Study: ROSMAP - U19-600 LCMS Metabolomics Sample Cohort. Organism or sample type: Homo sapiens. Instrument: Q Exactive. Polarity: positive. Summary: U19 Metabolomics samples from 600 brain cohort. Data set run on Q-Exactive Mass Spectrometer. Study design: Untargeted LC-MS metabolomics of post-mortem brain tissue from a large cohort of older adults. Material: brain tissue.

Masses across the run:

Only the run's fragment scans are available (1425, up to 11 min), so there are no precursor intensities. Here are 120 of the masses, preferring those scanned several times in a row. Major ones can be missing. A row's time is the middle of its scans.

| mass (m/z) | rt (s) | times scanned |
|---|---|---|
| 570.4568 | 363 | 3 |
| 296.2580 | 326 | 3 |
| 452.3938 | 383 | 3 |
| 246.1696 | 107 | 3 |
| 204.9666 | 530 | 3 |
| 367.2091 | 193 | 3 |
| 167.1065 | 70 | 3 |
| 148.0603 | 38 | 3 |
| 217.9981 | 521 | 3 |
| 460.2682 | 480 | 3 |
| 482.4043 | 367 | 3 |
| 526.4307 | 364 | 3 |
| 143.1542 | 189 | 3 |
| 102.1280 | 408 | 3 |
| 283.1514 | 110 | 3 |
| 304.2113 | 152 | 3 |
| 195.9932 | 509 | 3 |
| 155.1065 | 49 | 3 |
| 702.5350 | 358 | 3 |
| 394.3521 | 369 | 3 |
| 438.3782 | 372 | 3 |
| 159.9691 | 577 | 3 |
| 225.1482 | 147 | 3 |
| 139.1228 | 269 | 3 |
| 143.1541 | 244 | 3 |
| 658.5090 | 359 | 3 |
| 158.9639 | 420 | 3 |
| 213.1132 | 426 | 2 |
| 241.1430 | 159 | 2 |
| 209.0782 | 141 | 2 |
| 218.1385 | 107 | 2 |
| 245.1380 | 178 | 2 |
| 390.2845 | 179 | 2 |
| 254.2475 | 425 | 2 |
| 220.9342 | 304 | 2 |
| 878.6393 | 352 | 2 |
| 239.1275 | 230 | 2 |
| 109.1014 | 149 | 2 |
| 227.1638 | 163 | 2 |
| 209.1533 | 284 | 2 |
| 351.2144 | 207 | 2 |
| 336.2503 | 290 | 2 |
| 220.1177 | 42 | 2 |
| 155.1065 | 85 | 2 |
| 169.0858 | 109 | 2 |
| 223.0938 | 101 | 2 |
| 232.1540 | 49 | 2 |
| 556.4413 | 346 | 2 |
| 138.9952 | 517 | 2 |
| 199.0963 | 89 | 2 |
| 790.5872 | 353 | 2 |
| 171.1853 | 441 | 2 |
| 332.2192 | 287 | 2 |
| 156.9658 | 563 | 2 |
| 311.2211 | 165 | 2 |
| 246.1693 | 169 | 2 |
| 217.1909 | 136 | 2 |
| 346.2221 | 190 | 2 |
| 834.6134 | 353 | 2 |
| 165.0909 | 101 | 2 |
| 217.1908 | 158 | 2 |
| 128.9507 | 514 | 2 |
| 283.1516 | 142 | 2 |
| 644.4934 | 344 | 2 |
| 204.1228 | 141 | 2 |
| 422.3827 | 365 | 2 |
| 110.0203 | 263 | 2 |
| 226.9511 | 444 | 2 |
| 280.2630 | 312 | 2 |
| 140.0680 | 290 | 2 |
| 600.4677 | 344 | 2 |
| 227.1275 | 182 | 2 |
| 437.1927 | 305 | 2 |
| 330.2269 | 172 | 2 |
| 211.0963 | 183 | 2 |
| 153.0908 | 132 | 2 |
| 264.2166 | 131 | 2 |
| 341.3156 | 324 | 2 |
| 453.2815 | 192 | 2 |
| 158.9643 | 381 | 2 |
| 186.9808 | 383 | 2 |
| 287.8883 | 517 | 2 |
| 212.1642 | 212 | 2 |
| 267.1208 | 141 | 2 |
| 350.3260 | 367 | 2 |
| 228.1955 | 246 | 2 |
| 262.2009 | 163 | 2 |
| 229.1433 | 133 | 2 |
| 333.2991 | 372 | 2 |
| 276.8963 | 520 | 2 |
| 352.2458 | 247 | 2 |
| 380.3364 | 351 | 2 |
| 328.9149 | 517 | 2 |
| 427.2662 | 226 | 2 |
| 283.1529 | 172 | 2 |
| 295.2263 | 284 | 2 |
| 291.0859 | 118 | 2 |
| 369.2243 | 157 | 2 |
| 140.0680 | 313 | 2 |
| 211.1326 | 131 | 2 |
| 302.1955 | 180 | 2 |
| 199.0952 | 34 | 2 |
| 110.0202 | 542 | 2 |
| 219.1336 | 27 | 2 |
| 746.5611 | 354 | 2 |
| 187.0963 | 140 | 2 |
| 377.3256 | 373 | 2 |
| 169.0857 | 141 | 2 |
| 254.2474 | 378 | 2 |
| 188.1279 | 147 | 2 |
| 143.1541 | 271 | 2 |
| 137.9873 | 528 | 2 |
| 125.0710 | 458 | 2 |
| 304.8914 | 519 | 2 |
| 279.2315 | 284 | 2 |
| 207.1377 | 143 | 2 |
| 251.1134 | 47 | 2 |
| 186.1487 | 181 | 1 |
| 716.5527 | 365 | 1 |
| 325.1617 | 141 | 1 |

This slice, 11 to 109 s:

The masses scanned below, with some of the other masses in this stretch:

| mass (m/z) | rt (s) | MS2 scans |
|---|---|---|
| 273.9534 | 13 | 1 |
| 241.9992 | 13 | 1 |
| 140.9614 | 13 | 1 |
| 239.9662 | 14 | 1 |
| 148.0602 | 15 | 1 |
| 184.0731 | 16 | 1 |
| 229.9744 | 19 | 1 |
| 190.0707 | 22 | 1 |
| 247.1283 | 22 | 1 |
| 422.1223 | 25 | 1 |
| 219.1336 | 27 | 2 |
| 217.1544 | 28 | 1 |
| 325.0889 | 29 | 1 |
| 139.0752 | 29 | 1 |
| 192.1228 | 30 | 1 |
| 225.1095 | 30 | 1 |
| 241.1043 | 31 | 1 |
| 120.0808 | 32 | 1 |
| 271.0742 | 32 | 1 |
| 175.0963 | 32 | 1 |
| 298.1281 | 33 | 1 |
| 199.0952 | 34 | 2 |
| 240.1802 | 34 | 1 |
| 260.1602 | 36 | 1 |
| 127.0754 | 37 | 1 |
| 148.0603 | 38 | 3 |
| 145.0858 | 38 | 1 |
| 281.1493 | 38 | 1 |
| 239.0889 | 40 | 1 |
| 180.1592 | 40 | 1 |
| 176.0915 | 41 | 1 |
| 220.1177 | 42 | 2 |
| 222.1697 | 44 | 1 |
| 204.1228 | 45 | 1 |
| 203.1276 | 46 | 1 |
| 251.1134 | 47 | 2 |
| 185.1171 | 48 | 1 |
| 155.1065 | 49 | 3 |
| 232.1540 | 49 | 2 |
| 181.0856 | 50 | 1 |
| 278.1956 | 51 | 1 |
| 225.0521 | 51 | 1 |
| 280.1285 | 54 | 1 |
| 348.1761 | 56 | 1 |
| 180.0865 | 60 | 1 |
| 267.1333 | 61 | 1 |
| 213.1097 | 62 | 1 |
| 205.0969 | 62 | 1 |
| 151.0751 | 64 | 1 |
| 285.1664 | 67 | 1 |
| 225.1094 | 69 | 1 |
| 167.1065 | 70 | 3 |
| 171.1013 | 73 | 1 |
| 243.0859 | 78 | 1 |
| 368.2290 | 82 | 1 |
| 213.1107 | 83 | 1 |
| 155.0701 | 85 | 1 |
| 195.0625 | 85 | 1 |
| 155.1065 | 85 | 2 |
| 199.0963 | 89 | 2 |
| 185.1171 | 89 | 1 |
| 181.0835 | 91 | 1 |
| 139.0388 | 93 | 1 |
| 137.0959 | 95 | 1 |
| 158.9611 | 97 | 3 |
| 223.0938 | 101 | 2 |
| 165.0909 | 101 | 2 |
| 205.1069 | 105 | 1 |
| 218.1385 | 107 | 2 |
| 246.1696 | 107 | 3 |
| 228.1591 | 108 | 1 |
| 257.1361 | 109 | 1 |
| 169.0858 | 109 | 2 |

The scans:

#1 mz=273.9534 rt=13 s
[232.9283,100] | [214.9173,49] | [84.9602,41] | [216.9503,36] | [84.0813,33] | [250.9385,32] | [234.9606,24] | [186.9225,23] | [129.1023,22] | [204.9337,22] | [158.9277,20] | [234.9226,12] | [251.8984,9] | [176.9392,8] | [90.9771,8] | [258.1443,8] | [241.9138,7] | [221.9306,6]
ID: Reads as inorganic or metal-containing ion. Confidence 0.80.

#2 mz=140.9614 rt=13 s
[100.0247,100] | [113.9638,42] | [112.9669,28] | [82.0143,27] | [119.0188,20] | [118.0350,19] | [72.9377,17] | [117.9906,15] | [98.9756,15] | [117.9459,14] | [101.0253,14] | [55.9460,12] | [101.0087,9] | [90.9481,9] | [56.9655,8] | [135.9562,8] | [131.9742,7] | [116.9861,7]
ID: Probably not a sample metabolite as such: iron adduct ion, FeC2H3N3O+. Confidence 0.97.

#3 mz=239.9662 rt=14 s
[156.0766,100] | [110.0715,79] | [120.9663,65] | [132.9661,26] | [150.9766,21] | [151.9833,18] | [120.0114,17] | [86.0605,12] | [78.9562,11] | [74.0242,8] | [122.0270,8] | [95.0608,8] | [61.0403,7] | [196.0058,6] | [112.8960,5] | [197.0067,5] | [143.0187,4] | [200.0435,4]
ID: Formula: undetermined. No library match.

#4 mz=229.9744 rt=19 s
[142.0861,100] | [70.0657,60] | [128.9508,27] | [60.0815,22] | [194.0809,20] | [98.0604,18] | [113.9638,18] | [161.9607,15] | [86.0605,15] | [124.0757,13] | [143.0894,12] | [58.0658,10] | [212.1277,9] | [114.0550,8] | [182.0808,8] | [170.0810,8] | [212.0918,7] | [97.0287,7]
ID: Reads as inorganic or metal-containing ion. A better scan would help confirm this. Confidence 0.78.

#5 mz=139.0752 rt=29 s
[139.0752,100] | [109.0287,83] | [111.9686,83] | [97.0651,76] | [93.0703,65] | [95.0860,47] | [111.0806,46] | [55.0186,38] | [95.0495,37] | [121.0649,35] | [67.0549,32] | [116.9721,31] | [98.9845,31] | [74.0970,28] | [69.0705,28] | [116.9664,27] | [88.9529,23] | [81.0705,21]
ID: Mass differences fit CO to 111.0806, C2H2O to 97.0651, CO2 to 95.0860, CH2O2 to 93.0703. Small ions: 121.0649 C8H9O+, 111.0806 C7H11O+, 109.0287 C6H5O2+, 97.0651 C6H9O+, 95.0860 C7H11+, 95.0495 C6H7O+, 93.0703 C7H9+. Formula: undetermined. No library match.

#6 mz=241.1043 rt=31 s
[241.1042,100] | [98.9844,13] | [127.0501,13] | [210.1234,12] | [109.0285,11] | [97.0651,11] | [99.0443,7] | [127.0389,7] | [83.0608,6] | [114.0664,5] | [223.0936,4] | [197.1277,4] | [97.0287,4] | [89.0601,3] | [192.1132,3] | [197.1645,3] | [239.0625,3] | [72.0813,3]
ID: Mass differences fit H2O to 223.0936. Small ions: 114.0664 C4H8N3O+, 99.0443 C5H7O2+, 97.0651 C6H9O+, 89.0601 C4H9O2+. Formula: undetermined. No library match.

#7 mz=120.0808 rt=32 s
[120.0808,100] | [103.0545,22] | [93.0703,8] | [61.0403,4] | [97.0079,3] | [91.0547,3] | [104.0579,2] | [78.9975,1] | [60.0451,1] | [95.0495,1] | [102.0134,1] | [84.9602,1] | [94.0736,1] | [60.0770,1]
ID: The ion is C8H10N+. A better scan would help confirm this. Confidence 0.96.
Assigned peaks: m/z 91.0547 C7H7+; m/z 93.0703 C7H9+; m/z 103.0545 C8H7+; m/z 120.0808 C8H10N+ precursor

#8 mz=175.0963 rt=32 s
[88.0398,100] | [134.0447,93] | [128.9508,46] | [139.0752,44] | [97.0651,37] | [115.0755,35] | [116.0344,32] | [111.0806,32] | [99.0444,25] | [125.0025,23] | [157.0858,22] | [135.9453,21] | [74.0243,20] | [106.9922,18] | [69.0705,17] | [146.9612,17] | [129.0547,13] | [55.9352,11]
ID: Ion C8H15O4+, likely [M+H]+ of C8H14O4; structure open. Much of the strong signal is not assigned to this ion.

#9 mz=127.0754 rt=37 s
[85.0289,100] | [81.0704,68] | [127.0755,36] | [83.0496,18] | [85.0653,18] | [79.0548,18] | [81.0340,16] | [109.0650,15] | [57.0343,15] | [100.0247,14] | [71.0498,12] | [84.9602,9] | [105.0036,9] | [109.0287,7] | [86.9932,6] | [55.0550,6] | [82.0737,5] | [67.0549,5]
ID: Ion C7H11O2+, likely [M+H]+ of C7H10O2; structure open. Confidence 0.77.
Assigned peaks: m/z 55.0550 C4H7+; m/z 57.0343 C3H5O+; m/z 67.0549 C5H7+; m/z 71.0498 C4H7O+; m/z 79.0548 C6H7+; m/z 81.0340 C5H5O+; m/z 81.0704 C6H9+; m/z 83.0496 C5H7O+; m/z 85.0289 C4H5O2+; m/z 85.0653 C5H9O+; m/z 109.0650 C7H9O+; m/z 127.0755 C7H11O2+ precursor
Ranked candidates for C7H10O2 [M+H]+: 2-oxohept-3-enal, CCCC=CC(=O)C=O: 4%; 5-propylfuran-3-one, CCCC1=CC(=O)CO1: 4%; 2-propylbut-2-enedial, CCCC(C=O)=CC=O: 4%; 4-oxohept-2-enal, CCCC(=O)C=CC=O: 4%; none of these: 84%

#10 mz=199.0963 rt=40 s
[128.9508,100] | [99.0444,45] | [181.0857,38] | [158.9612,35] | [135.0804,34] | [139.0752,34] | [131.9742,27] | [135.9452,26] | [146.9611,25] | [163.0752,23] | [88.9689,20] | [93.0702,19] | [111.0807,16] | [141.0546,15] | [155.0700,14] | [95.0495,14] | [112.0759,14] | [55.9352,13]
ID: Ion C10H15O4+, likely [M+H]+ of C10H14O4; structure open. Much of the strong signal is not assigned to this ion.

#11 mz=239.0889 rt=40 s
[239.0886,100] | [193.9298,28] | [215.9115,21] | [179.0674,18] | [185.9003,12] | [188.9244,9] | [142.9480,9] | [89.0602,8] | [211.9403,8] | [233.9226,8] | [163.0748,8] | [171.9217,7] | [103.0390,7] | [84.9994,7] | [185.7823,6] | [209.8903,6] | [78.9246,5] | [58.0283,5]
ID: Ion formula probably C10H16NaO5+. This ion alone may not settle the call.

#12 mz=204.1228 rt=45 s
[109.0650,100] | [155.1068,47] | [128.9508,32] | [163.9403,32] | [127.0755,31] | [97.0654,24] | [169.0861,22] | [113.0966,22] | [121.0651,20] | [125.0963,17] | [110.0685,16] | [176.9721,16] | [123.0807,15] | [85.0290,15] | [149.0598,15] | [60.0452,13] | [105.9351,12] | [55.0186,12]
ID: Ion C9H18NO4+, likely [M+NH4]+ of C9H14O4; structure open. Confidence 0.89.
Assigned peaks: m/z 55.0186 C3H3O+; m/z 85.0290 C4H5O2+; m/z 97.0654 C6H9O+; m/z 109.0650 C7H9O+; m/z 113.0966 C7H13O+; m/z 121.0651 C8H9O+; m/z 123.0807 C8H11O+; m/z 125.0963 C8H13O+; m/z 127.0755 C7H11O2+; m/z 169.0861 C9H13O3+

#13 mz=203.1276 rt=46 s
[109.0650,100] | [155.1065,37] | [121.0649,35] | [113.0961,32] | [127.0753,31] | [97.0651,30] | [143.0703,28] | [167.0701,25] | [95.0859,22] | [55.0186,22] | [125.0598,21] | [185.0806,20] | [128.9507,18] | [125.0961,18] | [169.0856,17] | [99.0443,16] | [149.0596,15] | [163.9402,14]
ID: Ion C10H19O4+, likely [M+H]+ of C10H18O4; structure open. Confidence 0.89.
Assigned peaks: m/z 55.0186 C3H3O+; m/z 95.0859 C7H11+; m/z 97.0651 C6H9O+; m/z 99.0443 C5H7O2+; m/z 109.0650 C7H9O+; m/z 113.0961 C7H13O+; m/z 121.0649 C8H9O+; m/z 125.0598 C7H9O2+; m/z 125.0961 C8H13O+; m/z 127.0753 C7H11O2+; m/z 143.0703 C7H11O3+; m/z 155.1065 C9H15O2+; m/z 169.0856 C9H13O3+

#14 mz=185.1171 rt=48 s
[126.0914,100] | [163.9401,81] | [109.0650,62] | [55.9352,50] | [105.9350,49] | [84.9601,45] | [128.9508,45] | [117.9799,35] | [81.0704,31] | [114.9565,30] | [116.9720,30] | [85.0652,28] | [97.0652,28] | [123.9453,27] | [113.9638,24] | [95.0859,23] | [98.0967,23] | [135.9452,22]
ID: The ion is C10H17O3+. This ion alone may not settle the call. Much of the strong signal is not assigned to this ion.

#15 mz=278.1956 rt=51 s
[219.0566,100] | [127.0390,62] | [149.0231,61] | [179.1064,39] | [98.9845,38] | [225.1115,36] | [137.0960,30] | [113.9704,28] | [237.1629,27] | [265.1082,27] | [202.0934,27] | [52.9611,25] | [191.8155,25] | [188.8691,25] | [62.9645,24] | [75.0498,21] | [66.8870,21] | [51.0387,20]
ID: Formula: undetermined. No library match.

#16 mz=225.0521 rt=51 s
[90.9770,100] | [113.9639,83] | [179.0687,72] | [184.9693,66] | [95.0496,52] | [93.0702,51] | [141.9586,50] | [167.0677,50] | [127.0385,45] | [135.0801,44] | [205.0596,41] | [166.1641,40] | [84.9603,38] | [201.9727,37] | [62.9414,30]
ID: The ion is C9H14KO4+. This ion alone may not settle the call.

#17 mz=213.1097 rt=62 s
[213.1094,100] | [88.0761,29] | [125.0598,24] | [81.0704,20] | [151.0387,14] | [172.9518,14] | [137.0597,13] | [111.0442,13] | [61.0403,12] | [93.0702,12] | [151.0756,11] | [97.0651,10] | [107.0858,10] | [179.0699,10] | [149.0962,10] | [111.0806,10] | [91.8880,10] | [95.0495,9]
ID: Small ions: 88.0761 C4H10NO+. Formula: undetermined. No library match.

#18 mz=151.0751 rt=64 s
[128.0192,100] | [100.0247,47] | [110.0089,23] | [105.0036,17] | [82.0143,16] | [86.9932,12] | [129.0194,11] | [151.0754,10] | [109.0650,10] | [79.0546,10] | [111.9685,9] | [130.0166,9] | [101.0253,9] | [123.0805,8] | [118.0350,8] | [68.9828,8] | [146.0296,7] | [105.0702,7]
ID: Ion C9H11O2+, likely [M+H]+ of C9H10O2; structure open. Much of the strong signal is not assigned to this ion.

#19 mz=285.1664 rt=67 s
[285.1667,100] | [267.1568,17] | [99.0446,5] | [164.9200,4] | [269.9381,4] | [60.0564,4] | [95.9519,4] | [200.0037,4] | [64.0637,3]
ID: Mass differences fit H2O to 267.1568. Formula: undetermined. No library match.

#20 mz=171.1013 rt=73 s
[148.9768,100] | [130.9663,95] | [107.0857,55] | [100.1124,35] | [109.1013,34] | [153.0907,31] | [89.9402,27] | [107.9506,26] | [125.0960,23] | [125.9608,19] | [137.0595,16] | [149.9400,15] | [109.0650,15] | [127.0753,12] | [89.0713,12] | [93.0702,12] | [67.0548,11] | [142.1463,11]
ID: Ion C9H15O3+, likely [M+H]+ of C9H14O3; structure open. Much of the strong signal is not assigned to this ion.

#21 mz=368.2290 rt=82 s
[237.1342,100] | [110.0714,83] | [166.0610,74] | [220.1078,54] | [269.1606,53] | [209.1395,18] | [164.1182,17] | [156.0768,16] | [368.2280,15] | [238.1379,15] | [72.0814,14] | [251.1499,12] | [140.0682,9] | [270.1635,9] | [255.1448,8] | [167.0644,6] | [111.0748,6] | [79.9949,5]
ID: [M+H]+ of C17H29N5O4; a weak lead is CC(C)CC(NC(=O)C(Cc1cnc[nH]1)NC(=O)C(N)C(C)C)C(=O)O or something close to it. Confidence 0.52. Class: Polypeptides.
Assigned peaks: m/z 72.0814 C4H10N+; m/z 110.0714 C5H8N3+; m/z 156.0768 C6H10N3O2+; m/z 164.1182 C9H14N3+; m/z 166.0610 C7H8N3O2+; m/z 209.1395 C10H17N4O+; m/z 220.1078 C11H14N3O2+; m/z 237.1342 C11H17N4O2+; m/z 251.1499 C12H19N4O2+; m/z 255.1448 C11H19N4O3+; m/z 269.1606 C12H21N4O3+; m/z 368.2280 C17H30N5O4+ precursor
Ranked candidates for C17H29N5O4 [M+H]+: CCC(C)C(NC(=O)C(Cc1cnc[nH]1)NC(=O)C(N)C(C)C)C(=O)O: 12%; CC(C)CC(NC(=O)C(Cc1cnc[nH]1)NC(=O)C(N)C(C)C)C(=O)O: 12%; none of these: 76%

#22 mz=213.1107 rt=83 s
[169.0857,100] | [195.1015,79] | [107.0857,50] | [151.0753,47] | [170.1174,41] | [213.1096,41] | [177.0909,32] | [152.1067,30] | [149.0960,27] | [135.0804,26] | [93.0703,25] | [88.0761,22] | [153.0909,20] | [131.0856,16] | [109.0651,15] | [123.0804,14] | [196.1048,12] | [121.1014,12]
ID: Mass differences fit H2O to 195.1015, 2 H2O to 177.0909, C2H4O2 to 153.0909, CH2O2 + H2O to 149.0960. Small ions: 152.1067 C9H14NO+, 149.0960 C10H13O+, 135.0804 C9H11O+, 123.0804 C8H11O+, 121.1014 C9H13+, 109.0651 C7H9O+, 107.0857 C8H11+, 93.0703 C7H9+, 88.0761 C4H10NO+. Formula: undetermined. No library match.

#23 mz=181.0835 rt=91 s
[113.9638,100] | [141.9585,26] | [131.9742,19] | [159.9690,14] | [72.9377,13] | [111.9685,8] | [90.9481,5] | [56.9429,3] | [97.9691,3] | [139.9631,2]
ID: Ion formula probably C8H14NaO3+. This ion alone may not settle the call. Much of the strong signal is not assigned to this ion.

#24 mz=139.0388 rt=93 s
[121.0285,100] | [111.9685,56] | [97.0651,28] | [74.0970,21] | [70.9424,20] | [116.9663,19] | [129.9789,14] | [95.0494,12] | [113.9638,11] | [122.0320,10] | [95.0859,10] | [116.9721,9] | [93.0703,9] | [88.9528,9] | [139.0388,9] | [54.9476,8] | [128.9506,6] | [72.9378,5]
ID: [M+H]+ of C7H6O3, probably Salicylic acid, O=C(O)c1ccccc1O. Much of the strong signal is not assigned to this ion.

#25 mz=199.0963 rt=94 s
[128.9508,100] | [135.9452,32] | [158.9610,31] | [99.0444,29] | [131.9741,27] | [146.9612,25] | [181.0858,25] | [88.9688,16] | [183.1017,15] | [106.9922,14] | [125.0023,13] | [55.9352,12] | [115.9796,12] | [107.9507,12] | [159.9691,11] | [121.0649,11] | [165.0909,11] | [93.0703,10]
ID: The ion is C10H15O4+. A better scan would help confirm this. Much of the strong signal is not assigned to this ion.

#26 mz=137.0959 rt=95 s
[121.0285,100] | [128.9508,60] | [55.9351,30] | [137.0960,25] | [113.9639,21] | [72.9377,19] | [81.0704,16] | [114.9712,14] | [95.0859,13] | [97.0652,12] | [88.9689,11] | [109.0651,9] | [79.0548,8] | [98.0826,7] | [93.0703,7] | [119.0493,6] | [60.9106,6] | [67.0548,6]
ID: The ion is C9H13O+. Much of the strong signal is not assigned to this ion.

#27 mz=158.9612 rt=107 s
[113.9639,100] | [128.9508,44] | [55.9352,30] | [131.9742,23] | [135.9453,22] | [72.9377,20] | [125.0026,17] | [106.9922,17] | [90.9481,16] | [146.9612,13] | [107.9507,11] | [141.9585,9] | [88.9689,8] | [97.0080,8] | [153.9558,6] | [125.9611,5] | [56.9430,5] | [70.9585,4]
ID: Reads as inorganic or metal-containing ion. Confidence 0.80.

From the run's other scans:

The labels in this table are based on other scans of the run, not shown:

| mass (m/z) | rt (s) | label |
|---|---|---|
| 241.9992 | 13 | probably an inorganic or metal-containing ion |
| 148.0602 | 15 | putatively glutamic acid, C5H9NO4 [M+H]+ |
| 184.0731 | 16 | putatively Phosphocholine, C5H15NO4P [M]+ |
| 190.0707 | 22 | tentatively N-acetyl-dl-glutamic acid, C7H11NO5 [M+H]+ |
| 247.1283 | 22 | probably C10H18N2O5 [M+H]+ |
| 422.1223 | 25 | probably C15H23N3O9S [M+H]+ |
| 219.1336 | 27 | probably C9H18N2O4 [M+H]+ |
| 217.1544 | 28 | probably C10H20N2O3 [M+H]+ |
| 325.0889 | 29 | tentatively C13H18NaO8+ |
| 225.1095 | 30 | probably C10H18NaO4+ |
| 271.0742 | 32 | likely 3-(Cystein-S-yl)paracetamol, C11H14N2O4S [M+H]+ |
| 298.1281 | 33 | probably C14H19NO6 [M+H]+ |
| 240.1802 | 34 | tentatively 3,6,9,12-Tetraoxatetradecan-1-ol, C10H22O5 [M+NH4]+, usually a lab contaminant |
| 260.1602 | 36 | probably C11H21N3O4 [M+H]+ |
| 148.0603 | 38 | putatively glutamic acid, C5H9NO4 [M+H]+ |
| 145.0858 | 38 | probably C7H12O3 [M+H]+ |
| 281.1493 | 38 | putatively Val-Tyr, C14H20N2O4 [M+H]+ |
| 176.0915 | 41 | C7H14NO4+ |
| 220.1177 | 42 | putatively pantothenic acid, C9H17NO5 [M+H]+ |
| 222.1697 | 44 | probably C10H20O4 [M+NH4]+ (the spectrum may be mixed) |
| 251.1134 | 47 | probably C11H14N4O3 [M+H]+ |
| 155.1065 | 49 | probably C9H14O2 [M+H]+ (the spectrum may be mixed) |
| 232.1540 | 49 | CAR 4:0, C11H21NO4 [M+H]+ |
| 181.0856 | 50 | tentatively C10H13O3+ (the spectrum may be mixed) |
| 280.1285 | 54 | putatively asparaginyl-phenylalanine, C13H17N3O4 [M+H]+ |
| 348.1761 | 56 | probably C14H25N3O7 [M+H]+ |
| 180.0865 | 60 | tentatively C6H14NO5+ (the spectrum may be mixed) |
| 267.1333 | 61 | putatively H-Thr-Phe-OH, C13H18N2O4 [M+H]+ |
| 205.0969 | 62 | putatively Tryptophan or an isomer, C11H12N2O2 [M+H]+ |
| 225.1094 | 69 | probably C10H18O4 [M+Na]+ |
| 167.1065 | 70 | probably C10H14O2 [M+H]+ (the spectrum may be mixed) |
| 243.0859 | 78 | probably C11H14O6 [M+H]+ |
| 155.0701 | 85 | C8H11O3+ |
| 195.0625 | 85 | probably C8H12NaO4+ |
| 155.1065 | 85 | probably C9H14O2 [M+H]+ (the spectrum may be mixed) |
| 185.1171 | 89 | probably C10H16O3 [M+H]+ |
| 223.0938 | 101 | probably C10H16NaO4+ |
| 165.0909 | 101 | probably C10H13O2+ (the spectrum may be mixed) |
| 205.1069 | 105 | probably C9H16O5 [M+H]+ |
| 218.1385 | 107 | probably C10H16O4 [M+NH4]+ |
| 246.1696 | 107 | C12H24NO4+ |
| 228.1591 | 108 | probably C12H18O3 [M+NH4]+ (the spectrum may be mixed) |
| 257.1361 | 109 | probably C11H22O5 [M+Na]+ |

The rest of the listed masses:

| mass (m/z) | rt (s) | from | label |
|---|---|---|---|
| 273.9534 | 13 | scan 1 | probably an inorganic or metal-containing ion |
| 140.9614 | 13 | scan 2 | probably an iron adduct ion |
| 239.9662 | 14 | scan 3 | not assigned |
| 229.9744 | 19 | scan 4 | probably an inorganic or metal-containing ion |
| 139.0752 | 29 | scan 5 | not assigned |
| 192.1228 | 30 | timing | probably [M+NH4]+ of the molecule that gives 175.0963 (C8H14O4) |
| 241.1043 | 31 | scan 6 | not assigned |
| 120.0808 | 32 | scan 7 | probably C8H10N+ |
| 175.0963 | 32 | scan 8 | probably C8H14O4 [M+H]+ (the spectrum may be mixed) |
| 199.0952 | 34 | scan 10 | probably C10H14O4 [M+H]+ (the spectrum may be mixed) |
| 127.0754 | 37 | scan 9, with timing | probably [M+H-H2O]+ of the molecule that gives 145.0858 (C7H12O3) |
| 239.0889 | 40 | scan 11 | tentatively C10H16NaO5+ |
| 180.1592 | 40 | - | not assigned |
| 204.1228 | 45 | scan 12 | probably C9H14O4 [M+NH4]+ |
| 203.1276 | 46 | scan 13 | probably C10H18O4 [M+H]+ |
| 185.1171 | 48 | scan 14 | probably C10H17O3+ (the spectrum may be mixed) |
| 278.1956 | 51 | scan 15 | not assigned |
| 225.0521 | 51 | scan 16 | probably C9H14KO4+ |
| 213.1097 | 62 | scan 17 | not assigned |
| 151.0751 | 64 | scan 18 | probably C9H10O2 [M+H]+ (the spectrum may be mixed) |
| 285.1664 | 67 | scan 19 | not assigned |
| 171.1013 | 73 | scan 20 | probably C9H14O3 [M+H]+ (the spectrum may be mixed) |
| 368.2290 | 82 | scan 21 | tentatively CC(C)CC(NC(=O)C(Cc1cnc[nH]1)NC(=O)C(N)C(C)C)C(=O)O or an isomer, C17H29N5O4 [M+H]+ |
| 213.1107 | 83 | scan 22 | not assigned |
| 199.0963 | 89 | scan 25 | probably C10H15O4+ (the spectrum may be mixed) |
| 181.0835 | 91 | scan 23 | tentatively C8H14NaO3+ (the spectrum may be mixed) |
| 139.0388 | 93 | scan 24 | likely Salicylic acid, C7H6O3 [M+H]+ (the spectrum may be mixed) |
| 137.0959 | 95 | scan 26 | probably C9H13O+ (the spectrum may be mixed) |
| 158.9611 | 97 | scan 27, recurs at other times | probably an inorganic or metal-containing ion (perhaps background, or a peak's tail) |
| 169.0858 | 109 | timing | probably [M+H-2H2O]+ of the molecule that gives 205.1069 (C9H16O5) |

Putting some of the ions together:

- At 32 s, 2 masses probably come from one molecule, C8H14O4: 175.0963 [M+H]+ and 192.1228 [M+NH4]+.
- At 38 s, 2 masses probably come from one molecule, C7H12O3: 145.0858 [M+H]+ and 127.0754 [M+H-H2O]+.
- At 105 s, 2 masses probably come from one molecule, C9H16O5: 205.1069 [M+H]+ and 169.0858 [M+H-2H2O]+.